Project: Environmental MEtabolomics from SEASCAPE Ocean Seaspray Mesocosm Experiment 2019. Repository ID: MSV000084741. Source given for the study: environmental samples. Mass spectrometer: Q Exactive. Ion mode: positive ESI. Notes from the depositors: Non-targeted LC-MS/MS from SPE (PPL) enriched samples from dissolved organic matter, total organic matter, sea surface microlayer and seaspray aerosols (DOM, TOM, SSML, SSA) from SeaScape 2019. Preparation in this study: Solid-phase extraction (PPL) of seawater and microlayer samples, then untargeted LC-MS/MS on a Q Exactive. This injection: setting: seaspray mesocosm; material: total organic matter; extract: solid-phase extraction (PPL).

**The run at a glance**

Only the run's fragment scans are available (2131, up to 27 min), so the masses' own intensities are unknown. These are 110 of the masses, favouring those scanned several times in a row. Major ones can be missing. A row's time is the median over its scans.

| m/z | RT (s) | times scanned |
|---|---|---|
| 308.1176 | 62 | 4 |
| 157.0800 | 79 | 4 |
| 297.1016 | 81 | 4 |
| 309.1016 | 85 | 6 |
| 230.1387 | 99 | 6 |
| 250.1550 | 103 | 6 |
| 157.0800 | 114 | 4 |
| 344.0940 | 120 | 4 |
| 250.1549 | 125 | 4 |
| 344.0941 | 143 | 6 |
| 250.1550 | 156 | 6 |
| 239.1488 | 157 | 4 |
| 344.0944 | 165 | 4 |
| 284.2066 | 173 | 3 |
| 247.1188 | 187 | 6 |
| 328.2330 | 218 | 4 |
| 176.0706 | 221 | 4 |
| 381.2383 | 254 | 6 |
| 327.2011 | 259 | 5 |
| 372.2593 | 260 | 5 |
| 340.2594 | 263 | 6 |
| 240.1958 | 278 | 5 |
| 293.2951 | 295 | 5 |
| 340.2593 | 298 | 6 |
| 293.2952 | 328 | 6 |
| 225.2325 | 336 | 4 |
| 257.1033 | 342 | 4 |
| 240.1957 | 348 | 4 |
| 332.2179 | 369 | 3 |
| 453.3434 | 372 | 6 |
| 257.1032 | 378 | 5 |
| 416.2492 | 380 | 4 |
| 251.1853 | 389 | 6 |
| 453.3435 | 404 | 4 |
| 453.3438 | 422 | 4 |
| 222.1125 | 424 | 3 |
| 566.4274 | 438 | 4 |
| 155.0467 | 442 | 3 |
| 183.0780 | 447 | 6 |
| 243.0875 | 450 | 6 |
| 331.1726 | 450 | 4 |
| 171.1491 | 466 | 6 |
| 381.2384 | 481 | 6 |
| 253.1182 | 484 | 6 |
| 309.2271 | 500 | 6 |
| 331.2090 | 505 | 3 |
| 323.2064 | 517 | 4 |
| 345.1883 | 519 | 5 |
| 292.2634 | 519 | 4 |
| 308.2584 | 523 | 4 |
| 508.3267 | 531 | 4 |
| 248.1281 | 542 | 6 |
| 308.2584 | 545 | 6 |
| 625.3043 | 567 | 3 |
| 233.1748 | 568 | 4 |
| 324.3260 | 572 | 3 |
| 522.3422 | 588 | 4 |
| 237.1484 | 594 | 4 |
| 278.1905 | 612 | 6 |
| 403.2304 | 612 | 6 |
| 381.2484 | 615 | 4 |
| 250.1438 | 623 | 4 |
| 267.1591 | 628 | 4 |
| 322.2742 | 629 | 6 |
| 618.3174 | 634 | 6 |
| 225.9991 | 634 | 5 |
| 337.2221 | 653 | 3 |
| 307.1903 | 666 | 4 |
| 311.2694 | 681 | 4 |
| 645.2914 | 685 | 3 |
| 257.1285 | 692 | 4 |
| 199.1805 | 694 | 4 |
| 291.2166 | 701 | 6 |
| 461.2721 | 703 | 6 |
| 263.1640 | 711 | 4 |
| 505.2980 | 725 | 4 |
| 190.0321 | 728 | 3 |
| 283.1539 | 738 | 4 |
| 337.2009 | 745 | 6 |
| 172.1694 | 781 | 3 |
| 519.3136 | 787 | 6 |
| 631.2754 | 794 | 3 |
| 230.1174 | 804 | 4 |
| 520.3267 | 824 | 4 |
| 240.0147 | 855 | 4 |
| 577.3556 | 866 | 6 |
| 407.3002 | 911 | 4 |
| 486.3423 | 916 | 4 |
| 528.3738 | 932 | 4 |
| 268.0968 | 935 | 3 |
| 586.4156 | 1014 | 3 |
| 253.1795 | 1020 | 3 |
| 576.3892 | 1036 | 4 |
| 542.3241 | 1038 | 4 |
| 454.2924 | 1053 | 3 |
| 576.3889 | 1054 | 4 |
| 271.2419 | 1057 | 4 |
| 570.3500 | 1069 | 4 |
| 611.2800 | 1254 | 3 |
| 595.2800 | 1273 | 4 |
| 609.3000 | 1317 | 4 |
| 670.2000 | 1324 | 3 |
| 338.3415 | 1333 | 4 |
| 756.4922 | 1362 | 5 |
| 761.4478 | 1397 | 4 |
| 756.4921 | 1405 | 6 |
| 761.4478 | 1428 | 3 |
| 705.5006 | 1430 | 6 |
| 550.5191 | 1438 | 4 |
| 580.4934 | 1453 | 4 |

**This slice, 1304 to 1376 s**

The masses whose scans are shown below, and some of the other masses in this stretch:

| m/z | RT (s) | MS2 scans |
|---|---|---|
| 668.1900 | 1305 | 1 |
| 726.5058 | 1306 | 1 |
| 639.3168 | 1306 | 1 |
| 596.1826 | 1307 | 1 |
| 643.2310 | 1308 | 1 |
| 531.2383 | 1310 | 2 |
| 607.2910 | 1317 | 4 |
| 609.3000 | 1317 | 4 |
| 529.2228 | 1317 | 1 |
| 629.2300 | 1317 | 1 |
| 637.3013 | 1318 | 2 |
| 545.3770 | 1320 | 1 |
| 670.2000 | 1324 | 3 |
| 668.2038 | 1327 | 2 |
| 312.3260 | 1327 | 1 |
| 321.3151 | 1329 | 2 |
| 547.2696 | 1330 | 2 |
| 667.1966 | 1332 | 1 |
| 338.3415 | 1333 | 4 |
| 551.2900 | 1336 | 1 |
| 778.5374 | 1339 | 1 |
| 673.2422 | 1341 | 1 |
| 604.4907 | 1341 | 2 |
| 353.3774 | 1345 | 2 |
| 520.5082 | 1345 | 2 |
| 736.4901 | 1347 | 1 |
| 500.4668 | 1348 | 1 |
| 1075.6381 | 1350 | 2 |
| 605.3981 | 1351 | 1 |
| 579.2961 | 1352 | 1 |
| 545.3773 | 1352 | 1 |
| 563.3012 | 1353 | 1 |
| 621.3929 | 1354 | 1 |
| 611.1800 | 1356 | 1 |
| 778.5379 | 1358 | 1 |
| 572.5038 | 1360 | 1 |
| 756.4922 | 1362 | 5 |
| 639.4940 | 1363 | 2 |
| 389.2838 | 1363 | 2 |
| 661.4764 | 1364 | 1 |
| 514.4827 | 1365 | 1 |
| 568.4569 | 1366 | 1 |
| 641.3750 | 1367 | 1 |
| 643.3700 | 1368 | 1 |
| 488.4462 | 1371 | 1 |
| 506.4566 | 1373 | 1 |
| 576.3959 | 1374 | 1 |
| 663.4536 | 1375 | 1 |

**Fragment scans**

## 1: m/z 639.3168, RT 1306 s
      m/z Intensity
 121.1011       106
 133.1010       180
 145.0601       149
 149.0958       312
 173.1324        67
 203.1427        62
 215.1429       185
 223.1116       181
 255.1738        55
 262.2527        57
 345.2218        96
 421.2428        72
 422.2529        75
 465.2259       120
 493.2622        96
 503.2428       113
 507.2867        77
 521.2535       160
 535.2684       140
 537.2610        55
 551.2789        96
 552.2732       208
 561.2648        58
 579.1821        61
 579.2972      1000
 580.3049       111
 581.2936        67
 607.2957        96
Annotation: Mass differences fit C2H4O2 to 579.2972. Ion formula probably C37H43N4O6+. Confidence 0.56.
Ranked candidates for C37H42N4O6 [M+H]+: 0.31 C=Cc1c(C)c2cc3nc(c(CC(=O)OC)c4nc(cc5[nH]c(cc1[nH]2)c(C)c5CC)C(C)=C4C(=O)OC)C(CCC(=O)OC)C3C; 0.11 C=CC1=C(C)c2cc3[nH]c(c(CC(=O)OC)c4nc(cc5[nH]c(cc1n2)c(C)c5CC)C(C)=C4C(=O)OC)C(CCC(=O)OC)C3C; 0.05 CCC1=C(C)c2cc3[nH]c(cc4nc(c5c6[nH]c(cc1n2)c(C)c6=C(O)C5(C)C(=O)OC)C(CCC(=O)OC)C4C)c(C)c3=C(C)O; 0.53 other

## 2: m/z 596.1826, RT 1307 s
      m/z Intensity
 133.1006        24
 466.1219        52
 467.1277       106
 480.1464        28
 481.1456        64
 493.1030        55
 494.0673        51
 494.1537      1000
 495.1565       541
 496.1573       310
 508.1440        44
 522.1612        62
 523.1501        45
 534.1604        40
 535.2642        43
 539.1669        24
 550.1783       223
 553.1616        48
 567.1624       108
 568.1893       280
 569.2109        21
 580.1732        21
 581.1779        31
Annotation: Mass differences fit CH2O2 to 550.1783. Formula: undetermined. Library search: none.

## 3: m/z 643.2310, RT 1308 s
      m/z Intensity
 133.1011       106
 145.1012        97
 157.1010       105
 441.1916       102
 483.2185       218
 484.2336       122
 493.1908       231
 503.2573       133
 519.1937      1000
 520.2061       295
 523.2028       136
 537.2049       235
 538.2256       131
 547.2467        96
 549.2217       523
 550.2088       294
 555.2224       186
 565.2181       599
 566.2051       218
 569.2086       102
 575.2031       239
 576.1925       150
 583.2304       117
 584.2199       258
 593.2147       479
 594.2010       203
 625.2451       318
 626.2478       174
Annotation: By mass alone: 157.1010 C12H13+, 145.1012 C11H13+, 133.1011 C10H13+. Formula: undetermined. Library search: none.

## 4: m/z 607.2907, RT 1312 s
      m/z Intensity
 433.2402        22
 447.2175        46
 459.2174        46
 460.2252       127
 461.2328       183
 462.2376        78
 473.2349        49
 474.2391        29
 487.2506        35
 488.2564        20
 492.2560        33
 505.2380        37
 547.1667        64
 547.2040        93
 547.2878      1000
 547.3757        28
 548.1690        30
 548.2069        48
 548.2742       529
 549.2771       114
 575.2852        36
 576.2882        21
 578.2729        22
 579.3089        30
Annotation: Mass differences fit C6H10O4 to 461.2328. C36H39N4O5+; most likely C36H38N4O5 as [M+H]+. No structure assigned.

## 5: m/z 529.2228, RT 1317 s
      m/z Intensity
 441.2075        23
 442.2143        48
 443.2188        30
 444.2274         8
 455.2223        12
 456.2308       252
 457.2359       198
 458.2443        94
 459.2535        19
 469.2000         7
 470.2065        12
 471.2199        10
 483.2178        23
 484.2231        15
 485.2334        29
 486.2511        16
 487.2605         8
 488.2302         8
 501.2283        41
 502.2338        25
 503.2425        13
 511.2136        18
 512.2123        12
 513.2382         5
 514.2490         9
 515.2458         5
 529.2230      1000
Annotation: Mass differences fit CO to 501.2283, CO2 to 485.2334. C33H29N4O3+; most likely C33H28N4O3 as [M+H]+. No structure assigned. This scan alone may not settle the call. Confidence 0.75.
Ranked candidates for C33H28N4O3 [M+H]+: 0.21 Cc1cc(C)c(-c2c3nc(cc4nc(cc5[nH]c(c6c7[nH]c2cc7C(=O)OC6=O)CC5(C)C)C=C4)C=C3)c(C)c1; 0.79 other

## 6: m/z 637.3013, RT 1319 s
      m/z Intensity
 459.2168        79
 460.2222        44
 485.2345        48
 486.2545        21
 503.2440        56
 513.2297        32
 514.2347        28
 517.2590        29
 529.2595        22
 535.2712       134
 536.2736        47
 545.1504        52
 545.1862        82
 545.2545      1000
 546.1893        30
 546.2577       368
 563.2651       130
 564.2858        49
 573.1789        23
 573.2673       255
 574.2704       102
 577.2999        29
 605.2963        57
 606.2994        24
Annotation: Ion formula probably C37H41N4O6+. This scan alone may not settle the call. Confidence 0.69.

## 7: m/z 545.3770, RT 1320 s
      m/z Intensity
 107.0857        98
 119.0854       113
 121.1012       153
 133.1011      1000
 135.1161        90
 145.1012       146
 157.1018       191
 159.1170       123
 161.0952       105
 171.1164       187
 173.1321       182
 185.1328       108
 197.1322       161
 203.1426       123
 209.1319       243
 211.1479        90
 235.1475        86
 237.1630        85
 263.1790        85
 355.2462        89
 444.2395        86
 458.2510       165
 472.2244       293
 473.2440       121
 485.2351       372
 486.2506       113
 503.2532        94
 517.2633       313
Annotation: Ion formula probably C40H49O+. Confidence 0.81.

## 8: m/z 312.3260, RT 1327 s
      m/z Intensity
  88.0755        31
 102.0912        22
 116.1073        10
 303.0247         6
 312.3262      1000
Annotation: C20H42NO+; most likely C20H41NO as [M+H]+. No structure assigned. Confidence 0.85.
Ranked candidates for C20H41NO [M+H]+: 0.37 4-hexadecylmorpholine, CCCCCCCCCCCCCCCCN1CCOCC1; 0.09 Icosanamide, CCCCCCCCCCCCCCCCCCCC(N)=O; 0.06 N-octadecylacetamide, CCCCCCCCCCCCCCCCCCNC(C)=O; 0.03 N-hexadecylbutanamide, CCCCCCCCCCCCCCCCNC(=O)CCC; 0.45 other

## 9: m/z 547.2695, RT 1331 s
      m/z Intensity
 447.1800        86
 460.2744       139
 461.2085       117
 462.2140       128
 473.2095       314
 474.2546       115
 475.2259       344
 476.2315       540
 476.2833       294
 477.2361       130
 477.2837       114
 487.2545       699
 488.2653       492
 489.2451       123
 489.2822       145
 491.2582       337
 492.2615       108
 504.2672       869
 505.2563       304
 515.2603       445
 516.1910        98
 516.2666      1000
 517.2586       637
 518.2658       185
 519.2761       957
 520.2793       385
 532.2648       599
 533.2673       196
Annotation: Mass differences fit CH2O to 517.2586. Formula: undetermined. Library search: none.

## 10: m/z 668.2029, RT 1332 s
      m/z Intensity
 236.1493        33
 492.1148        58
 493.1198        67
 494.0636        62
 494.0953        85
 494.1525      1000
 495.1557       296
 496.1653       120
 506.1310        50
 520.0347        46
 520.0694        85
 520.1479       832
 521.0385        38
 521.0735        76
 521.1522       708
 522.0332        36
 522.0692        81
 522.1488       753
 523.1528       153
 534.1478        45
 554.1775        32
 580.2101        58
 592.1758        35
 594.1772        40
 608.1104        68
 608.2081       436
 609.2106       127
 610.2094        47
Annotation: Tentative formulas, best first: C34H33F3N3O6S+, score 0.32. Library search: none.

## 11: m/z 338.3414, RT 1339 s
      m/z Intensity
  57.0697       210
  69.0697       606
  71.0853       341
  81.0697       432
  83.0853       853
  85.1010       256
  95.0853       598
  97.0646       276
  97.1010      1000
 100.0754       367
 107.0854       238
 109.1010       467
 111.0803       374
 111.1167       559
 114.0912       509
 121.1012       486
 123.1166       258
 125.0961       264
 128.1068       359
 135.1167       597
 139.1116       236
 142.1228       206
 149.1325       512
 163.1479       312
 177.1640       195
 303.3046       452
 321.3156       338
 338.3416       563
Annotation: Mass differences fit NH3 to 321.3156, H2O + NH3 to 303.3046. C22H44NO+; most likely C22H43NO as [M+H]+. No structure assigned. Confidence 0.96.

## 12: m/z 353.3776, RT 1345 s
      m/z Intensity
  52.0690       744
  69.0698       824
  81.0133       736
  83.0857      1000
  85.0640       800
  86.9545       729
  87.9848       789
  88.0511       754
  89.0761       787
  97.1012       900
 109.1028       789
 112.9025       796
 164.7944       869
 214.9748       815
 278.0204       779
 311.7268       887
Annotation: Ion formula probably C24H49O+. This scan alone may not settle the call.

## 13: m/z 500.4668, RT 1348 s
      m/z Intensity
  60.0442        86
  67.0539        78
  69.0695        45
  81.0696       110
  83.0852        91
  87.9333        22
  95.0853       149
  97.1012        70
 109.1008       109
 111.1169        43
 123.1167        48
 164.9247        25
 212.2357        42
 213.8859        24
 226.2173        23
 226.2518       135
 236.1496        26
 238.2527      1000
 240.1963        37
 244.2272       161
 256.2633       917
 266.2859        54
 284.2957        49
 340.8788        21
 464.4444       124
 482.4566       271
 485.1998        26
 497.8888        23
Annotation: Mass differences fit H2O to 482.4566. Likely the lipid Cer 30:0;O3 (C30H61NO4, [M+H]+). Confidence 0.78.

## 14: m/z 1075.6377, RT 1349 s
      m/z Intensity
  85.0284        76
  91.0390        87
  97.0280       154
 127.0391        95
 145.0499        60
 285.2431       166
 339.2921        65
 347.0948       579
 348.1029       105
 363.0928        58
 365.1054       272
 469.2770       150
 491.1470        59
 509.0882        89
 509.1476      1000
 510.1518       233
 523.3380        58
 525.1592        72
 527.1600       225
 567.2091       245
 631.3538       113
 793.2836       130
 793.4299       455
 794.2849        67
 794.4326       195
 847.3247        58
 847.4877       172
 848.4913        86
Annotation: By mass alone: 145.0499 C6H9O4+, 127.0391 C6H7O3+, 97.0280 C5H5O2+, 91.0390 C3H7O3+, 85.0284 C4H5O2+. Formula: undetermined. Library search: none.

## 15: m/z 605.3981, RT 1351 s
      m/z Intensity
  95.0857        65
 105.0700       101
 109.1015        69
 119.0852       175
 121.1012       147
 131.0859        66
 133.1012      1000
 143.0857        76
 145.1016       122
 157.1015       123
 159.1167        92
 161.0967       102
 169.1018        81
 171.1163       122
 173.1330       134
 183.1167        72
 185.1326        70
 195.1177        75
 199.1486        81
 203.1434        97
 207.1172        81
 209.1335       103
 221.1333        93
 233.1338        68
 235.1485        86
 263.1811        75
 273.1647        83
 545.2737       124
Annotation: Ion formula probably C42H53O3+. Confidence 0.77.

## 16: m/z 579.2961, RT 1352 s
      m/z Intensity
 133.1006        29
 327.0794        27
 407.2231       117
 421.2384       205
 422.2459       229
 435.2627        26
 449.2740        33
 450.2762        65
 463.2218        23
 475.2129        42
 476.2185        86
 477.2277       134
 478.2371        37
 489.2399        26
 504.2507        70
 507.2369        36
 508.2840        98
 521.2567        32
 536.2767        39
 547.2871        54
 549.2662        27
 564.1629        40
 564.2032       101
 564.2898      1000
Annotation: Ion formula C35H39N4O4+; adduct and structure open. This scan alone may not settle the call.

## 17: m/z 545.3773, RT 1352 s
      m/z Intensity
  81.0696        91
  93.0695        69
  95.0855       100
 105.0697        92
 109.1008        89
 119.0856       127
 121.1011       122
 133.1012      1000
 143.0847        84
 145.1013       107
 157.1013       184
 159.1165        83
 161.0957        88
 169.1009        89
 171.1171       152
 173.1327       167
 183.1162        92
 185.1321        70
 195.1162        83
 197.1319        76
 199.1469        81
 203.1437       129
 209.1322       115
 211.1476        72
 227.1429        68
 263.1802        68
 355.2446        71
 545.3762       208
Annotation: C40H49O+; most likely C40H48O as [M+H]+. No structure assigned. Confidence 0.75.

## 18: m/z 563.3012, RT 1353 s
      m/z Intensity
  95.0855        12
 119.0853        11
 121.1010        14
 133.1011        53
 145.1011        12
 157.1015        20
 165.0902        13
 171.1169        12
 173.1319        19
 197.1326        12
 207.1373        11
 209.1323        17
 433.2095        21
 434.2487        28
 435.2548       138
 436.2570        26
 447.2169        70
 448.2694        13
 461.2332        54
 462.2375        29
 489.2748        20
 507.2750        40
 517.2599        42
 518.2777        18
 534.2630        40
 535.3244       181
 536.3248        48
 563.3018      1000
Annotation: Mass differences fit C2H6O to 517.2599. By mass alone: 173.1319 C13H17+, 157.1015 C12H13+, 133.1011 C10H13+, 121.1010 C9H13+, 95.0855 C7H11+. Formula: undetermined. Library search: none.

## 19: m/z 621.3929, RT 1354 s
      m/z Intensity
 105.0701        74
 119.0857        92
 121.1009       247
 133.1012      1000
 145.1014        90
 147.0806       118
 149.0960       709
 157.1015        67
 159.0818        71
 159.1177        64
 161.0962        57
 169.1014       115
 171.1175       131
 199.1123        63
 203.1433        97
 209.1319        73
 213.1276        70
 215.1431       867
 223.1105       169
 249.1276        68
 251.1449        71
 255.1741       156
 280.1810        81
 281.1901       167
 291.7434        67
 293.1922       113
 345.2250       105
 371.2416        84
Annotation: By mass alone: 169.1014 C13H13+, 149.0960 C10H13O+, 133.1012 C10H13+, 121.1009 C9H13+, 119.0857 C9H11+. Formula: undetermined. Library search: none.

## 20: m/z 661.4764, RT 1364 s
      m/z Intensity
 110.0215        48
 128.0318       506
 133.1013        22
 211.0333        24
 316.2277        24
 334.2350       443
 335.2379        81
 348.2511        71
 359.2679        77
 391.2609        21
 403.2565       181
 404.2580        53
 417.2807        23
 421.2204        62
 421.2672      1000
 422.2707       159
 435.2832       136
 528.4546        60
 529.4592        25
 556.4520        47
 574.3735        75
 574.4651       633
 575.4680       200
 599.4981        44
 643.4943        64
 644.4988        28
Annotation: [M+Na]+ of C36H66N2O7; a weak lead is CC(C)CCCCCCCC=CCCC(=O)OC(CCCCCCCCCCC(C)C)CC(=O)NCC(=O)NC(CO)C(=O)O or something close to it. Confidence 0.52.

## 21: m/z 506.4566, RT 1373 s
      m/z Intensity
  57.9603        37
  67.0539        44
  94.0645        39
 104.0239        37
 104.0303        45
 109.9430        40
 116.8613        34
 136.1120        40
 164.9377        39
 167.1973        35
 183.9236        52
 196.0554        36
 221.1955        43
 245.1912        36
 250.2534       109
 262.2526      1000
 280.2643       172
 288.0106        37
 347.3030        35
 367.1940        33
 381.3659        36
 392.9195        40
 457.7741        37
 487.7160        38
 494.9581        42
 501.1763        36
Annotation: Likely the lipid Cer 32:3;O2 (C32H59NO3, [M+H]+). Confidence 0.75.

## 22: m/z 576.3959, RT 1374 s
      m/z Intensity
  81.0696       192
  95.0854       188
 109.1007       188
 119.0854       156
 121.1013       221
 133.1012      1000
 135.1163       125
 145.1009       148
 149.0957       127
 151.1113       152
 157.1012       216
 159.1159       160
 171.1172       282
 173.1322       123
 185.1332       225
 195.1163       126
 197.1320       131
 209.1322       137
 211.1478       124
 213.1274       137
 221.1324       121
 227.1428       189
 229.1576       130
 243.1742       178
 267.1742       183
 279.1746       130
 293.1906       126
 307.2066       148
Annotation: By mass alone: 171.1172 C13H15+, 157.1012 C12H13+, 133.1012 C10H13+, 121.1013 C9H13+, 81.0696 C6H9+. Formula: undetermined. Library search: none.

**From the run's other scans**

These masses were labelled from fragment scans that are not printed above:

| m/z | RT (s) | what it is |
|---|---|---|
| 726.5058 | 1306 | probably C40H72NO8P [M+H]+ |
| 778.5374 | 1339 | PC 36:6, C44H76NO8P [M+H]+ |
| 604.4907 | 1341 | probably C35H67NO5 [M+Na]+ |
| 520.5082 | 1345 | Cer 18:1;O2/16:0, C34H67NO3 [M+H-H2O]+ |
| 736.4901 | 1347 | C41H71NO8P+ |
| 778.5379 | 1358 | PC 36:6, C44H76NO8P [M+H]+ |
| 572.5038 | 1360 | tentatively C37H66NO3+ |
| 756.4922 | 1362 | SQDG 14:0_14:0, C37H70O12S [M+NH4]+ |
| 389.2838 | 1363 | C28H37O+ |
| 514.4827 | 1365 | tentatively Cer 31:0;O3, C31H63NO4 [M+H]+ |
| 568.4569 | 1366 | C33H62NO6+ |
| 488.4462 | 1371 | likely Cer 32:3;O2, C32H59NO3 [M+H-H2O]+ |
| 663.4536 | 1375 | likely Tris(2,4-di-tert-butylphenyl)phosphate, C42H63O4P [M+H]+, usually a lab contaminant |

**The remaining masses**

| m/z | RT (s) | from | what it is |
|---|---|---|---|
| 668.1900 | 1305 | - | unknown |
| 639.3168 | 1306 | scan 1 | tentatively C37H43N4O6+ |
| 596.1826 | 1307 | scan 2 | unknown |
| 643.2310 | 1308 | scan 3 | unknown |
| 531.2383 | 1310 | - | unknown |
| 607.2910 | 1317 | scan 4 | probably C36H38N4O5 [M+H]+ |
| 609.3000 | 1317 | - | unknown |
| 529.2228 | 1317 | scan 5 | probably C33H28N4O3 [M+H]+ |
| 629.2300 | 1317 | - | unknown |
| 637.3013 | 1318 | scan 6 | tentatively C37H41N4O6+ |
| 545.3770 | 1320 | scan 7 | tentatively C40H49O+ |
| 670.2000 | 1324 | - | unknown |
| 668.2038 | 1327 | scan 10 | unknown |
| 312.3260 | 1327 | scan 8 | probably C20H41NO [M+H]+ |
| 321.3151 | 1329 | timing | probably [M+H-NH3]+ of the molecule that gives 338.3415 (C22H43NO) |
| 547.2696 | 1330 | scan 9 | unknown |
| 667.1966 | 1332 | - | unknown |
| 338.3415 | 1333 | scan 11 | probably C22H43NO [M+H]+ |
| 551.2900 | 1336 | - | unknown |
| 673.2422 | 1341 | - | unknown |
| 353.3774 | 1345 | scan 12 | tentatively C24H49O+ |
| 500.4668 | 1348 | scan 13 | likely Cer 30:0;O3, C30H61NO4 [M+H]+ |
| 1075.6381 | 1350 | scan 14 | unknown |
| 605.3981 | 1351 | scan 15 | tentatively C42H53O3+ |
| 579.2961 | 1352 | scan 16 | probably C35H39N4O4+ |
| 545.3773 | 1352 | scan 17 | probably C40H48O [M+H]+ |
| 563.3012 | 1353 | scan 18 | unknown |
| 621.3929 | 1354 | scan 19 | unknown |
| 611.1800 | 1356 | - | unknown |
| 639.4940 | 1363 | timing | probably [M+H]+ of the molecule that gives 661.4764 (C36H66N2O7) |
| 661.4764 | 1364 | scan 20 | tentatively CC(C)CCCCCCCC=CCCC(=O)OC(CCCCCCCCCCC(C)C)CC(=O)NCC(=O)NC(CO)C(=O)O or an isomer, C36H66N2O7 [M+Na]+ |
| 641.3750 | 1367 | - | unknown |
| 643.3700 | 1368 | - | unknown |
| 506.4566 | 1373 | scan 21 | likely Cer 32:3;O2, C32H59NO3 [M+H]+ |
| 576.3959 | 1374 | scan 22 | unknown |

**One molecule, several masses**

- At 1333 s, 2 masses probably come from one molecule, C22H43NO: 338.3415 [M+H]+ and 321.3151 [M+H-NH3]+.
- At 1364 s, 2 masses probably come from one molecule, tentatively CC(C)CCCCCCCC=CCCC(=O)OC(CCCCCCCCCCC(C)C)CC(=O)NCC(=O)NC(CO)C(=O)O or an isomer (C36H66N2O7): 661.4764 [M+Na]+ and 639.4940 [M+H]+.